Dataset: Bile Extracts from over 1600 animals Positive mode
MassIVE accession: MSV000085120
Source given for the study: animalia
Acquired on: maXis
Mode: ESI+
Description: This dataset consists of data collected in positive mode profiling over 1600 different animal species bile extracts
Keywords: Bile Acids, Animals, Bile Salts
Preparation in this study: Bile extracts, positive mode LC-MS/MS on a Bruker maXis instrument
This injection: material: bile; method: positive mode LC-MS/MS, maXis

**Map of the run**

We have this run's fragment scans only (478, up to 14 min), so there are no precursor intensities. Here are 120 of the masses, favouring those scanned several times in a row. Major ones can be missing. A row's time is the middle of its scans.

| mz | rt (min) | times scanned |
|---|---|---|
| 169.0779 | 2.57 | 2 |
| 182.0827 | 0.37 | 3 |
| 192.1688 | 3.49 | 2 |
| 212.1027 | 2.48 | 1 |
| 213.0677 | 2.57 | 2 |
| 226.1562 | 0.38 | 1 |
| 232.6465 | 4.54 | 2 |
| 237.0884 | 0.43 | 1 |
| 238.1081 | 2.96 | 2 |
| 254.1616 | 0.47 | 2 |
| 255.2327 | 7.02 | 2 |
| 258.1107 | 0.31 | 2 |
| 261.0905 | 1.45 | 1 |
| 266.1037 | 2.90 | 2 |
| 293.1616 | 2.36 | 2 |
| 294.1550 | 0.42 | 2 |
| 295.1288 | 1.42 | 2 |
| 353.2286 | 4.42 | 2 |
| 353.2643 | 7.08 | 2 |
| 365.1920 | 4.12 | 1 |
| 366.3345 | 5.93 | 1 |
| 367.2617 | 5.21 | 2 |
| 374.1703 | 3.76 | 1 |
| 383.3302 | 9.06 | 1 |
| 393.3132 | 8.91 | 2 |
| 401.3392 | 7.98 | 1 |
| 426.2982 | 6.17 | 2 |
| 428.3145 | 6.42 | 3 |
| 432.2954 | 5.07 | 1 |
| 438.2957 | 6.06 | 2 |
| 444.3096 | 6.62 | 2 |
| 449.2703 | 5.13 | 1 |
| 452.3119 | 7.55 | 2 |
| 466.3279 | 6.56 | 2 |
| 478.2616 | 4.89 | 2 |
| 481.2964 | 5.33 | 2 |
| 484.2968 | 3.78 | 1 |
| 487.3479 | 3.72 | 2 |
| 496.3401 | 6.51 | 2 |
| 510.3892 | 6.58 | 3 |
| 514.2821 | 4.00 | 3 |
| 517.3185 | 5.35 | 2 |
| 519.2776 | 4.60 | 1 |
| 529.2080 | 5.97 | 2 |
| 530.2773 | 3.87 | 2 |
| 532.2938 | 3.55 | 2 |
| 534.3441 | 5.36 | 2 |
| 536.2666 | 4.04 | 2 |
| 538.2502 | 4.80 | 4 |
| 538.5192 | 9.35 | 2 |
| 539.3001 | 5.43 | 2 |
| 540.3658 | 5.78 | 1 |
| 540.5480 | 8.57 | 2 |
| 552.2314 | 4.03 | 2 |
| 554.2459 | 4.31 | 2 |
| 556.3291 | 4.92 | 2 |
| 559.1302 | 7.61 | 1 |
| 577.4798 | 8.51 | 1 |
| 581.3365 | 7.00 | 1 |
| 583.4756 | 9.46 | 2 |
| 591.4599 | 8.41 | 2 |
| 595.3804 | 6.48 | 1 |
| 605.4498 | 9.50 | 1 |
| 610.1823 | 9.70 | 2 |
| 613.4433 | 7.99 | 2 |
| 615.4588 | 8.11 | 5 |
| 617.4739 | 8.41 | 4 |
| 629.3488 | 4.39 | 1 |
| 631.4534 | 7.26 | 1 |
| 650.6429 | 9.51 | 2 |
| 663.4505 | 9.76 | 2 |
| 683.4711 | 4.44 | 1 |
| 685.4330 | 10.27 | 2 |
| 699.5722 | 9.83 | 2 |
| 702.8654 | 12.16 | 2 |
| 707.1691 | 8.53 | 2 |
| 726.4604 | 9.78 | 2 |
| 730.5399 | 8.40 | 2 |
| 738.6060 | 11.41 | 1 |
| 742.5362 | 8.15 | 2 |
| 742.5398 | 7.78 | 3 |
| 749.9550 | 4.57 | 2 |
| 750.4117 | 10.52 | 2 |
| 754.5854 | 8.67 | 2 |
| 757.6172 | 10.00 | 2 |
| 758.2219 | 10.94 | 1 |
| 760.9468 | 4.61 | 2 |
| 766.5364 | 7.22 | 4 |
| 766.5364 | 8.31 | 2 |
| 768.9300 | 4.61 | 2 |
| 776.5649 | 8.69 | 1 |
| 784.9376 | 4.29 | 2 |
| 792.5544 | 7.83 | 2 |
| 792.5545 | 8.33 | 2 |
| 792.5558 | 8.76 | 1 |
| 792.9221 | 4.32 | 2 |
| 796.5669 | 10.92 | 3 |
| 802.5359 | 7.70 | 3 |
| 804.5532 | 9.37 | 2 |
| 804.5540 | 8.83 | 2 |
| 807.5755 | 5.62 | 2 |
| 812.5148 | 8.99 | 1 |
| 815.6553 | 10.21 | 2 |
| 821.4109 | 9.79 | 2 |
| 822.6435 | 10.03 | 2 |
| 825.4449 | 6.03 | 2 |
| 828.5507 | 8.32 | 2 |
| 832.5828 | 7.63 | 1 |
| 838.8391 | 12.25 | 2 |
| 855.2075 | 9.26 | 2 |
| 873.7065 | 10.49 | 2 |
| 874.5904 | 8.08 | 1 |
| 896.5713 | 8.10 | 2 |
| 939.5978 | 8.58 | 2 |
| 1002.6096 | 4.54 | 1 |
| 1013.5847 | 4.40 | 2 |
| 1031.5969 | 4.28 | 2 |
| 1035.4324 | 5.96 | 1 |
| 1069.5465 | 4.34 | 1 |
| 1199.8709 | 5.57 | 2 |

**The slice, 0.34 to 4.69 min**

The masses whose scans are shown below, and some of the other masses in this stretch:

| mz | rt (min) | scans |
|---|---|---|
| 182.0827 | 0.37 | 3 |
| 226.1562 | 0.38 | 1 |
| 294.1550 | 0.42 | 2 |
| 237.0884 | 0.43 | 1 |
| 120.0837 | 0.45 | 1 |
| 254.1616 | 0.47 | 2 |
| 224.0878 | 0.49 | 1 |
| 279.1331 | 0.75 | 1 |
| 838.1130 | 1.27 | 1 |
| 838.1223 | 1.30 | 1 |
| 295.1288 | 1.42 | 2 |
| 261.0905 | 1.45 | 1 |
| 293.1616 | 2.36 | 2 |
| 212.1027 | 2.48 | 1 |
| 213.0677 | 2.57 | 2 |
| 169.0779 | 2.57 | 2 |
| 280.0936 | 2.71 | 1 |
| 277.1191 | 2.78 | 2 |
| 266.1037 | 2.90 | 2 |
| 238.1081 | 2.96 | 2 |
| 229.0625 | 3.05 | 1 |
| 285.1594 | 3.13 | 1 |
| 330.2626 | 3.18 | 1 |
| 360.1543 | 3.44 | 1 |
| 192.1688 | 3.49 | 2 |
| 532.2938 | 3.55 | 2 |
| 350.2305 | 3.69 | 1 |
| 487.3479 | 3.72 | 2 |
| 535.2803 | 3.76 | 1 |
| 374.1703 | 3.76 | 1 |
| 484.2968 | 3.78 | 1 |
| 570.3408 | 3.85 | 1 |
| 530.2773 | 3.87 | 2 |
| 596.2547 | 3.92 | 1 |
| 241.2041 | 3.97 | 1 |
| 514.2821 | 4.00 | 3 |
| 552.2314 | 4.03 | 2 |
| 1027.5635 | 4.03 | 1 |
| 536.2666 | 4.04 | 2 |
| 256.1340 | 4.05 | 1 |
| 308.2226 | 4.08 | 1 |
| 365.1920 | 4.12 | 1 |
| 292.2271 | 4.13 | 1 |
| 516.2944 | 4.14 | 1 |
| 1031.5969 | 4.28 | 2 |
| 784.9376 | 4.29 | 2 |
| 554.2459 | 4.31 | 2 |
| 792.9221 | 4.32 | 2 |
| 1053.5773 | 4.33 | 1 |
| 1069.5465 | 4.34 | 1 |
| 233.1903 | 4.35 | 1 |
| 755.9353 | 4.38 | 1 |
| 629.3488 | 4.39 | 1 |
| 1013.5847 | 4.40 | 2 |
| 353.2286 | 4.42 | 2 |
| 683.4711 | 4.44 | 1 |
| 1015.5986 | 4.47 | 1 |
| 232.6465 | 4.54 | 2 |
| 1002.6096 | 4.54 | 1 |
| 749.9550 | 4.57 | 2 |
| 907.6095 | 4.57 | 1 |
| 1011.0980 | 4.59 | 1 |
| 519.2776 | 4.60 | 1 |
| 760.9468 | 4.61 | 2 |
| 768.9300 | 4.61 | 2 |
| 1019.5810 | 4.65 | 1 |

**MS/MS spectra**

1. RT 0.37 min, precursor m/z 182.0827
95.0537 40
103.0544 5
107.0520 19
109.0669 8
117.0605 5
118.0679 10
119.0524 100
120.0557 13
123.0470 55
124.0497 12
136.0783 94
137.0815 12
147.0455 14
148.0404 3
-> Mass differences fit H2O + NH3 to 147.0455, CH2O2 to 136.0783, CH2O2 + H2O to 118.0679, C2H5NO2 to 107.0520. Candidate ion formulas, none certain: C6H16NO3S+ 0.65. Top candidate: [M+H]+ of C6H15NO3S. If C6H16NO3S+: peaks explained: 136.0783 C5H14NOS+, 123.0470 C4H11O2S+, 119.0524 C5H11OS+, 118.0679 C5H12NS+, 107.0520 C4H11OS+.

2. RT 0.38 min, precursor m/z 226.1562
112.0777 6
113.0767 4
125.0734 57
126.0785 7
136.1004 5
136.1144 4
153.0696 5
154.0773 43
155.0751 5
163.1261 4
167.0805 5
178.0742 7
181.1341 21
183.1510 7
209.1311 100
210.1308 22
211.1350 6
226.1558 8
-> Tentative composition C11H20N3O2+. A better scan would help confirm this. Much of the strong signal is not assigned to this ion.

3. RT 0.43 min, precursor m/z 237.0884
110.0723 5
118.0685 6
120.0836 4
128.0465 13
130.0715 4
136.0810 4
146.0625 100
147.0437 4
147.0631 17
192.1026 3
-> Composition C11H13N2O4+; not identified further. A better scan would help confirm this. Much of the strong signal is not assigned to this ion.

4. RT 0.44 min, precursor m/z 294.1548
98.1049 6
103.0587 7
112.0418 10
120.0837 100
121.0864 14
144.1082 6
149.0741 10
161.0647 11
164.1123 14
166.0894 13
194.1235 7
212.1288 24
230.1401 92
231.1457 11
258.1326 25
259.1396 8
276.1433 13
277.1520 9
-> Composition C12H24NO7+; not identified further. A better scan would help confirm this.

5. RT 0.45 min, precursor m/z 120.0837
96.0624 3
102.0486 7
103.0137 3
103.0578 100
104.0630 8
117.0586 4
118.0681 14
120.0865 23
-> Mass differences fit NH3 to 103.0578. Candidate ion formulas, none certain: C5H14NS+ 0.81. Top candidate: [M+H]+ of C5H13NS.

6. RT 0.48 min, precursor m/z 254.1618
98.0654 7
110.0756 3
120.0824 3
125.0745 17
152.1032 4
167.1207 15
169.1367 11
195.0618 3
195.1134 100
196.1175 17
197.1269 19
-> [M+H]+ of C11H19N5O2; a weak lead is Verpacamide A, NC(N)=NCCCC1NC(=O)C2CCCN2C1=O or something close to it. A better scan would help confirm this.
Fragment ions:
195.1134 C10H15N2O2+ (loss of CH5N3)

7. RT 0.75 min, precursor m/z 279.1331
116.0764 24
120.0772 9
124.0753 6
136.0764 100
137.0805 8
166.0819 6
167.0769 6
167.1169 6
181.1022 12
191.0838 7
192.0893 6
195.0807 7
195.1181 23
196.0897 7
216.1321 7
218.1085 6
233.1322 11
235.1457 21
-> [M+H]+ of C14H18N2O4; a weak lead is tyrosyl-proline, NC(Cc1ccc(O)cc1)C(=O)N1CCCC1C(=O)O or something close to it. Likely class: Carboxylic acids and derivatives. A better scan would help confirm this.
Fragment ions:
235.1457 C13H19N2O2+ (loss of CO2)
167.1169 C9H15N2O+
136.0764 C8H10NO+
124.0753 C7H10NO+
Chance of each structure for C14H18N2O4 [M+H]+:
tyrosyl-proline, NC(Cc1ccc(O)cc1)C(=O)N1CCCC1C(=O)O, p=0.48
not listed, p=0.52

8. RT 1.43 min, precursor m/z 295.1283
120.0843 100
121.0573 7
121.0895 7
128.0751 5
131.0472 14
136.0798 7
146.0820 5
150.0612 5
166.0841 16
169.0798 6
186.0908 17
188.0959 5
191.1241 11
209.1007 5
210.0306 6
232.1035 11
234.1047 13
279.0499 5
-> Composition C14H19N2O5+; not identified further. Much of the strong signal is not assigned to this ion.

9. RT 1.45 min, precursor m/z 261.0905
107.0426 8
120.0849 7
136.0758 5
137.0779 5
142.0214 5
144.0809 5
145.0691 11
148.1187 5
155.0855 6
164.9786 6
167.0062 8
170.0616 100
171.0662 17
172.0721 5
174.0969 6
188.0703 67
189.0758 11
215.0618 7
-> Small ions: 155.0855 C12H11+, 144.0809 C10H10N+.

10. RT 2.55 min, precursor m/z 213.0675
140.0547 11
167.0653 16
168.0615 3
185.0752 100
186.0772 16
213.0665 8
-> Tentative composition C12H9N2O2+. A better scan would help confirm this.

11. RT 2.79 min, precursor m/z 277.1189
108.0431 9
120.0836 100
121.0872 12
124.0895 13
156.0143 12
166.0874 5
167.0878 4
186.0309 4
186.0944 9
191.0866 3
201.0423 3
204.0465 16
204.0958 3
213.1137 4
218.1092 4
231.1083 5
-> Tentative composition C14H17N2O4+. A better scan would help confirm this. Much of the strong signal is not assigned to this ion.

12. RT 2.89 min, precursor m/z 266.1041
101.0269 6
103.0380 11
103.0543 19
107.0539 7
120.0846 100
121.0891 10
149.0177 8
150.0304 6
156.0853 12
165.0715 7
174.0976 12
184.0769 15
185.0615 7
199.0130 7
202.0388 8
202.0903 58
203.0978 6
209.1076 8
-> Composition C13H16NO5+; not identified further. A better scan would help confirm this. Much of the strong signal is not assigned to this ion.

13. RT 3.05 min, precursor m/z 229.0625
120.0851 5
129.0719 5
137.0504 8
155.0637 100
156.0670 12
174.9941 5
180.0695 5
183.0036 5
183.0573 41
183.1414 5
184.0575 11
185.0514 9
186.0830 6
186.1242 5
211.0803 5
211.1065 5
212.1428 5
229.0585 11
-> Tentative composition C12H9N2O3+. A better scan would help confirm this. Much of the strong signal is not assigned to this ion.

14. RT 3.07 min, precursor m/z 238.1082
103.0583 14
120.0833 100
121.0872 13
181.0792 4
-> Composition C12H16NO4+; not identified further. A better scan would help confirm this. Much of the strong signal is not assigned to this ion.

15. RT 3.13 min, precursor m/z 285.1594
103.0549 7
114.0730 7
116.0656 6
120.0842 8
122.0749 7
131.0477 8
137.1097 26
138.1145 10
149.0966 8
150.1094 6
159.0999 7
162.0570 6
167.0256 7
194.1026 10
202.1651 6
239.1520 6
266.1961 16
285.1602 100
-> Tentative composition C17H21N2O2+.

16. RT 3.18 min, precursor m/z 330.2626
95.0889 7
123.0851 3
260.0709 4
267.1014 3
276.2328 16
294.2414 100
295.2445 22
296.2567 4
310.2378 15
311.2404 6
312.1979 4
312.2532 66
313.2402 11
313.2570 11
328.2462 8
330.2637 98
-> Tentative composition C18H36NO4+. This ion alone may not settle the call.
Fragment ions:
330.2637 precursor
312.2532 C18H34NO3+ (loss of H2O)
294.2414 C18H32NO2+ (loss of 2 H2O)
276.2328 C18H30NO+ (loss of 3 H2O)

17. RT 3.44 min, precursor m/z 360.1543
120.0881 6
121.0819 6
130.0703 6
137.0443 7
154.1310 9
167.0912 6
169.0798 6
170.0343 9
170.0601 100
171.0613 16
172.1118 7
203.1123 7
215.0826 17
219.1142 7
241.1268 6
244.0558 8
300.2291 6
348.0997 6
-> Tentative composition C18H22N3O5+. This ion alone may not settle the call.
Fragment ions:
219.1142 C12H15N2O2+
215.0826 C12H11N2O2+
172.1118 C12H14N+
170.0601 C11H8NO+
167.0912 C6H15O5+
137.0443 C4H9O5+

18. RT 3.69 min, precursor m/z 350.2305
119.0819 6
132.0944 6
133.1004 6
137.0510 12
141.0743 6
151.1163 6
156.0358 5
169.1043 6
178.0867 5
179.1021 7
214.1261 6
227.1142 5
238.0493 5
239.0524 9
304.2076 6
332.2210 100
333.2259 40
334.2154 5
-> Tentative composition C20H32NO4+.
Fragment ions:
332.2210 C20H30NO3+ (loss of H2O)
178.0867 C10H12NO2+
133.1004 C10H13+

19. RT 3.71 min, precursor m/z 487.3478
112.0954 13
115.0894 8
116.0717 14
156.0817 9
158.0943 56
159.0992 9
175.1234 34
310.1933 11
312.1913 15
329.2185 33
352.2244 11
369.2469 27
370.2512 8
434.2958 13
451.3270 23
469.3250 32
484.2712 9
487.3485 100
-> Ion C24H47N4O6+, likely [M+H]+ of C24H46N4O6; structure open. A better scan would help confirm this.
Fragment ions:
487.3485 precursor
451.3270 C24H43N4O4+ (loss of 2 H2O)
369.2469 C18H33N4O4+
329.2185 C15H29N4O4+
312.1913 C15H26N3O4+
175.1234 C11H15N2+
156.0817 C11H10N+
116.0717 C5H10NO2+

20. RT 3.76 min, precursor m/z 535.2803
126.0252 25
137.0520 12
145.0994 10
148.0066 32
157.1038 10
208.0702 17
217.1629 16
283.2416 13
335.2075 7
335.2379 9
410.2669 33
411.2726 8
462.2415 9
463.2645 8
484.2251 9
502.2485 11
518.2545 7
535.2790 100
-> Mass differences fit NH3 to 518.2545.

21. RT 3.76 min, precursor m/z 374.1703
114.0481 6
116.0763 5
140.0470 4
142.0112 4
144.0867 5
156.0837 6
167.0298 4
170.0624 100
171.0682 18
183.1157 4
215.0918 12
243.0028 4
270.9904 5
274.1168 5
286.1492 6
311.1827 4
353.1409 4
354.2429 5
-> Tentative composition C19H24N3O5+. This ion alone may not settle the call. Much of the strong signal is not assigned to this ion.

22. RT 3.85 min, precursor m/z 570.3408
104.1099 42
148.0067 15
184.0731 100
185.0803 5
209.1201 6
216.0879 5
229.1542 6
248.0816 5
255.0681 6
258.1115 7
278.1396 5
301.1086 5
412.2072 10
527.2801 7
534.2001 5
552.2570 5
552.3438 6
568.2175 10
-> Tentatively the lipid LPC 18:1;O3 (C26H52NO10P, [M+H]+). A better scan would help confirm this.
Fragment ions:
412.2072 C17H35NO8P+
278.1396 C15H20NO4+
216.0879 C9H14NO5+
185.0803 C9H13O4+
184.0731 C5H15NO4P+

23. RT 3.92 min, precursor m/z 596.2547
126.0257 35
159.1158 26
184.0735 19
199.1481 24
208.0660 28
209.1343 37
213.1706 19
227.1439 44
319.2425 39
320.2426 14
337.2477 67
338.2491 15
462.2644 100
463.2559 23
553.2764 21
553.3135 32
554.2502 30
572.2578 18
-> [M+H]+ of C26H45NO10S2; a weak lead is 3-Sulfocholyltaurine, CC(CCC(=O)NCCS(=O)(=O)O)C1CCC2C3C(O)CC4CC(OS(=O)(=O)O)CCC4(C)C3CC(O)C12C or something close to it.
Fragment ions:
227.1439 C16H19O+
209.1343 C13H21S+
199.1481 C15H19+
159.1158 C12H15+
Chance of each structure for C26H45NO10S2 [M+H]+:
3-Sulfocholyltaurine, CC(CCC(=O)NCCS(=O)(=O)O)C1CCC2C3C(O)CC4CC(OS(=O)(=O)O)CCC4(C)C3CC(O)C12C, p=0.16
CC(CCC(=O)NCCS(=O)(=O)O)C1CCC2C3C(OS(=O)(=O)O)CC4CC(O)CCC4(C)C3CC(O)C12C, p=0.06
CC(CCC(=O)NCCS(=O)(=O)O)C1CCC2C3C(OS(=O)(=O)O)C(O)C4CC(O)CCC4(C)C3CCC12C, p=0.05
not listed, p=0.73

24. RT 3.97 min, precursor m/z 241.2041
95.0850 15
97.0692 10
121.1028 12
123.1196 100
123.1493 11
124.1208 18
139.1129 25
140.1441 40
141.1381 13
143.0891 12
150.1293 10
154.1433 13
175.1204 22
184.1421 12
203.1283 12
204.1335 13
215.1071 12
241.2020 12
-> Small ions: 140.1441 C9H18N+.

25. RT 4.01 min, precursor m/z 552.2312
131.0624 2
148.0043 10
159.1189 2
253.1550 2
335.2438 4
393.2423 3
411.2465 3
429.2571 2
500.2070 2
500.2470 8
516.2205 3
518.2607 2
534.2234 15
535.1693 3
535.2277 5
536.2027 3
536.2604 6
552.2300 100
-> Mass differences fit H2O to 534.2234.

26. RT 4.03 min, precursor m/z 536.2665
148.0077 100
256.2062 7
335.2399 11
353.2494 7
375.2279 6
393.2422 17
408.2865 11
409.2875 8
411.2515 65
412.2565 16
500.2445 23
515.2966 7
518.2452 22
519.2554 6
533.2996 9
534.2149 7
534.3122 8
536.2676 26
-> Ion C26H43NNaO7S+, likely [M+Na]+ of C26H43NO7S; structure open.

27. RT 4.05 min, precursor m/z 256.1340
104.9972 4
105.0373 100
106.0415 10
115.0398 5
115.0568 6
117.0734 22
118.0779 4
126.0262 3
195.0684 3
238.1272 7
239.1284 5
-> Composition C16H18NO2+; not identified further. A better scan would help confirm this. Much of the strong signal is not assigned to this ion.

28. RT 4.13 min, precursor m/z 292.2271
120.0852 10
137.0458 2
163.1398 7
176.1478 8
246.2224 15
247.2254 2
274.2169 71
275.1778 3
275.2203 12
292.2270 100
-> Ion C18H30NO2+, likely [M+H]+ of C18H29NO2; structure open. A better scan would help confirm this.
Fragment ions:
292.2270 precursor
274.2169 C18H28NO+ (loss of H2O)
246.2224 C17H28N+ (loss of CH2O2)

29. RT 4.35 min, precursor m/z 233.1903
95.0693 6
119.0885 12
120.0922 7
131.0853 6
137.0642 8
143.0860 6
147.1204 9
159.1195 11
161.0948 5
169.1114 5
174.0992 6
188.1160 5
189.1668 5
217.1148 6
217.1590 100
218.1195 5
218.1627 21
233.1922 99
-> Small ions: 131.0853 C10H11+. Candidate ion formulas, none certain: C16H25O+ 0.36.

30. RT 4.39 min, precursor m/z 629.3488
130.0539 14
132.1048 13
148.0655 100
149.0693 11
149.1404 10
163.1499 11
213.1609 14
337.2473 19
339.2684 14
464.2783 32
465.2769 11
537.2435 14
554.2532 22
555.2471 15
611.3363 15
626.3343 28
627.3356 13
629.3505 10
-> Mass differences fit H2O to 611.3363. Small ions: 149.1404 C5H17N4O+.

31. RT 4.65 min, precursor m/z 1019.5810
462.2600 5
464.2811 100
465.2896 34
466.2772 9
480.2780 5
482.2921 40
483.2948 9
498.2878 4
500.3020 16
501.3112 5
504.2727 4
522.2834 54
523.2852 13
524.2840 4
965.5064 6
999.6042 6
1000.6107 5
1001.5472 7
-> Tentative composition C52H91O15S2+. This ion alone may not settle the call.
Fragment ions:
465.2896 C23H45O7S+

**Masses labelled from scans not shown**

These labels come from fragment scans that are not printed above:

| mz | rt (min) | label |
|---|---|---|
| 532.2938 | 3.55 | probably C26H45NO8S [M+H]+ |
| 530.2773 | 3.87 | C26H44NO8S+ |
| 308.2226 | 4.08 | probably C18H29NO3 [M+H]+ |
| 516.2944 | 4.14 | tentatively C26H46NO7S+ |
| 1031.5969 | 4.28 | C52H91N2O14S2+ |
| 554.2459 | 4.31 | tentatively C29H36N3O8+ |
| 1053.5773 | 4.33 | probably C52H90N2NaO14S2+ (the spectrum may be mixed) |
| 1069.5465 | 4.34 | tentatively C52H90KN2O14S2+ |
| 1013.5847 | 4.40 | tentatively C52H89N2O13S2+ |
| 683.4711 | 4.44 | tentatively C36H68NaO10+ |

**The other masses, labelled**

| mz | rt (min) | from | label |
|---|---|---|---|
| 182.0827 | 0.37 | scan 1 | unknown |
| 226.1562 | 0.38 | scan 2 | tentatively C11H20N3O2+ (the spectrum may be mixed) |
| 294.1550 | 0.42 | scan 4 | probably C12H24NO7+ |
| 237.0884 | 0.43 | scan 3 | probably C11H13N2O4+ (the spectrum may be mixed) |
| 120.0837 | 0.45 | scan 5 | unknown |
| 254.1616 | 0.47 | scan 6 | tentatively Verpacamide A or an isomer, C11H19N5O2 [M+H]+ |
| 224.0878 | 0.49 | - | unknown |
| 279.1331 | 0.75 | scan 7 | tentatively tyrosyl-proline or an isomer, C14H18N2O4 [M+H]+ |
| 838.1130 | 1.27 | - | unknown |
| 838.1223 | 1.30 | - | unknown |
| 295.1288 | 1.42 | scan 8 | probably C14H19N2O5+ (the spectrum may be mixed) |
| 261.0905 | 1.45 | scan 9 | unknown |
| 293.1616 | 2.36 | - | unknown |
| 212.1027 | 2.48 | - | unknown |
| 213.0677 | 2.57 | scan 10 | tentatively C12H9N2O2+ |
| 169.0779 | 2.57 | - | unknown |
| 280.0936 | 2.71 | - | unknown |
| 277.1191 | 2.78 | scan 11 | tentatively C14H17N2O4+ (the spectrum may be mixed) |
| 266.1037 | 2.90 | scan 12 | probably C13H16NO5+ (the spectrum may be mixed) |
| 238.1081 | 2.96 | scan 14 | probably C12H16NO4+ (the spectrum may be mixed) |
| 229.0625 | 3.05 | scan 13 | tentatively C12H9N2O3+ (the spectrum may be mixed) |
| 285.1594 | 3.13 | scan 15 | tentatively C17H21N2O2+ |
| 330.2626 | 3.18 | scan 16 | tentatively C18H36NO4+ |
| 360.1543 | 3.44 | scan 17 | tentatively C18H22N3O5+ |
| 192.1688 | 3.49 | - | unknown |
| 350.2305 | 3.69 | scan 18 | tentatively C20H32NO4+ |
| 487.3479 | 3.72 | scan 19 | probably C24H46N4O6 [M+H]+ |
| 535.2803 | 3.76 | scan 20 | unknown |
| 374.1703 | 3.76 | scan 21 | tentatively C19H24N3O5+ (the spectrum may be mixed) |
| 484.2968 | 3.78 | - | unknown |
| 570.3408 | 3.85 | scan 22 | tentatively LPC 18:1;O3, C26H52NO10P [M+H]+ |
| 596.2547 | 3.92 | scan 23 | tentatively 3-Sulfocholyltaurine or an isomer, C26H45NO10S2 [M+H]+ |
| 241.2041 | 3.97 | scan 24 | unknown |
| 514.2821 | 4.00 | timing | probably [M+H]+ of the molecule that gives 536.2666 (C26H43NO7S) |
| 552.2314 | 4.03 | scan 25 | unknown |
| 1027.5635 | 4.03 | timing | probably [2M+H]+ of the molecule that gives 536.2666 (C26H43NO7S) |
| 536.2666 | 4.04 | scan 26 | probably C26H43NO7S [M+Na]+ |
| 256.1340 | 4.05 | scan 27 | probably C16H18NO2+ (the spectrum may be mixed) |
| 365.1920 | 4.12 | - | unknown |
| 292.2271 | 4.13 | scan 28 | probably C18H29NO2 [M+H]+ |
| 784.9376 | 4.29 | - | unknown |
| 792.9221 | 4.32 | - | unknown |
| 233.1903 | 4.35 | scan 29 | unknown |
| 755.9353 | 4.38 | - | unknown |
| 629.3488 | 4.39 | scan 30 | unknown |
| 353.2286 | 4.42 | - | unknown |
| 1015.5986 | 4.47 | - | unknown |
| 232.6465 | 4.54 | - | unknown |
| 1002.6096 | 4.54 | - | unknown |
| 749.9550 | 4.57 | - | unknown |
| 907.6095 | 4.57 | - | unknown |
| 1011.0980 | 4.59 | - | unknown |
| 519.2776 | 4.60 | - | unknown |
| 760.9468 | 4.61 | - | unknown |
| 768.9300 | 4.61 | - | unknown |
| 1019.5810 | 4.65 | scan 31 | tentatively C52H91O15S2+ |

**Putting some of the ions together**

- At 4.04 min, 3 masses probably come from one molecule, C26H43NO7S: 536.2666 [M+Na]+, 514.2821 [M+H]+ and 1027.5635 [2M+H]+.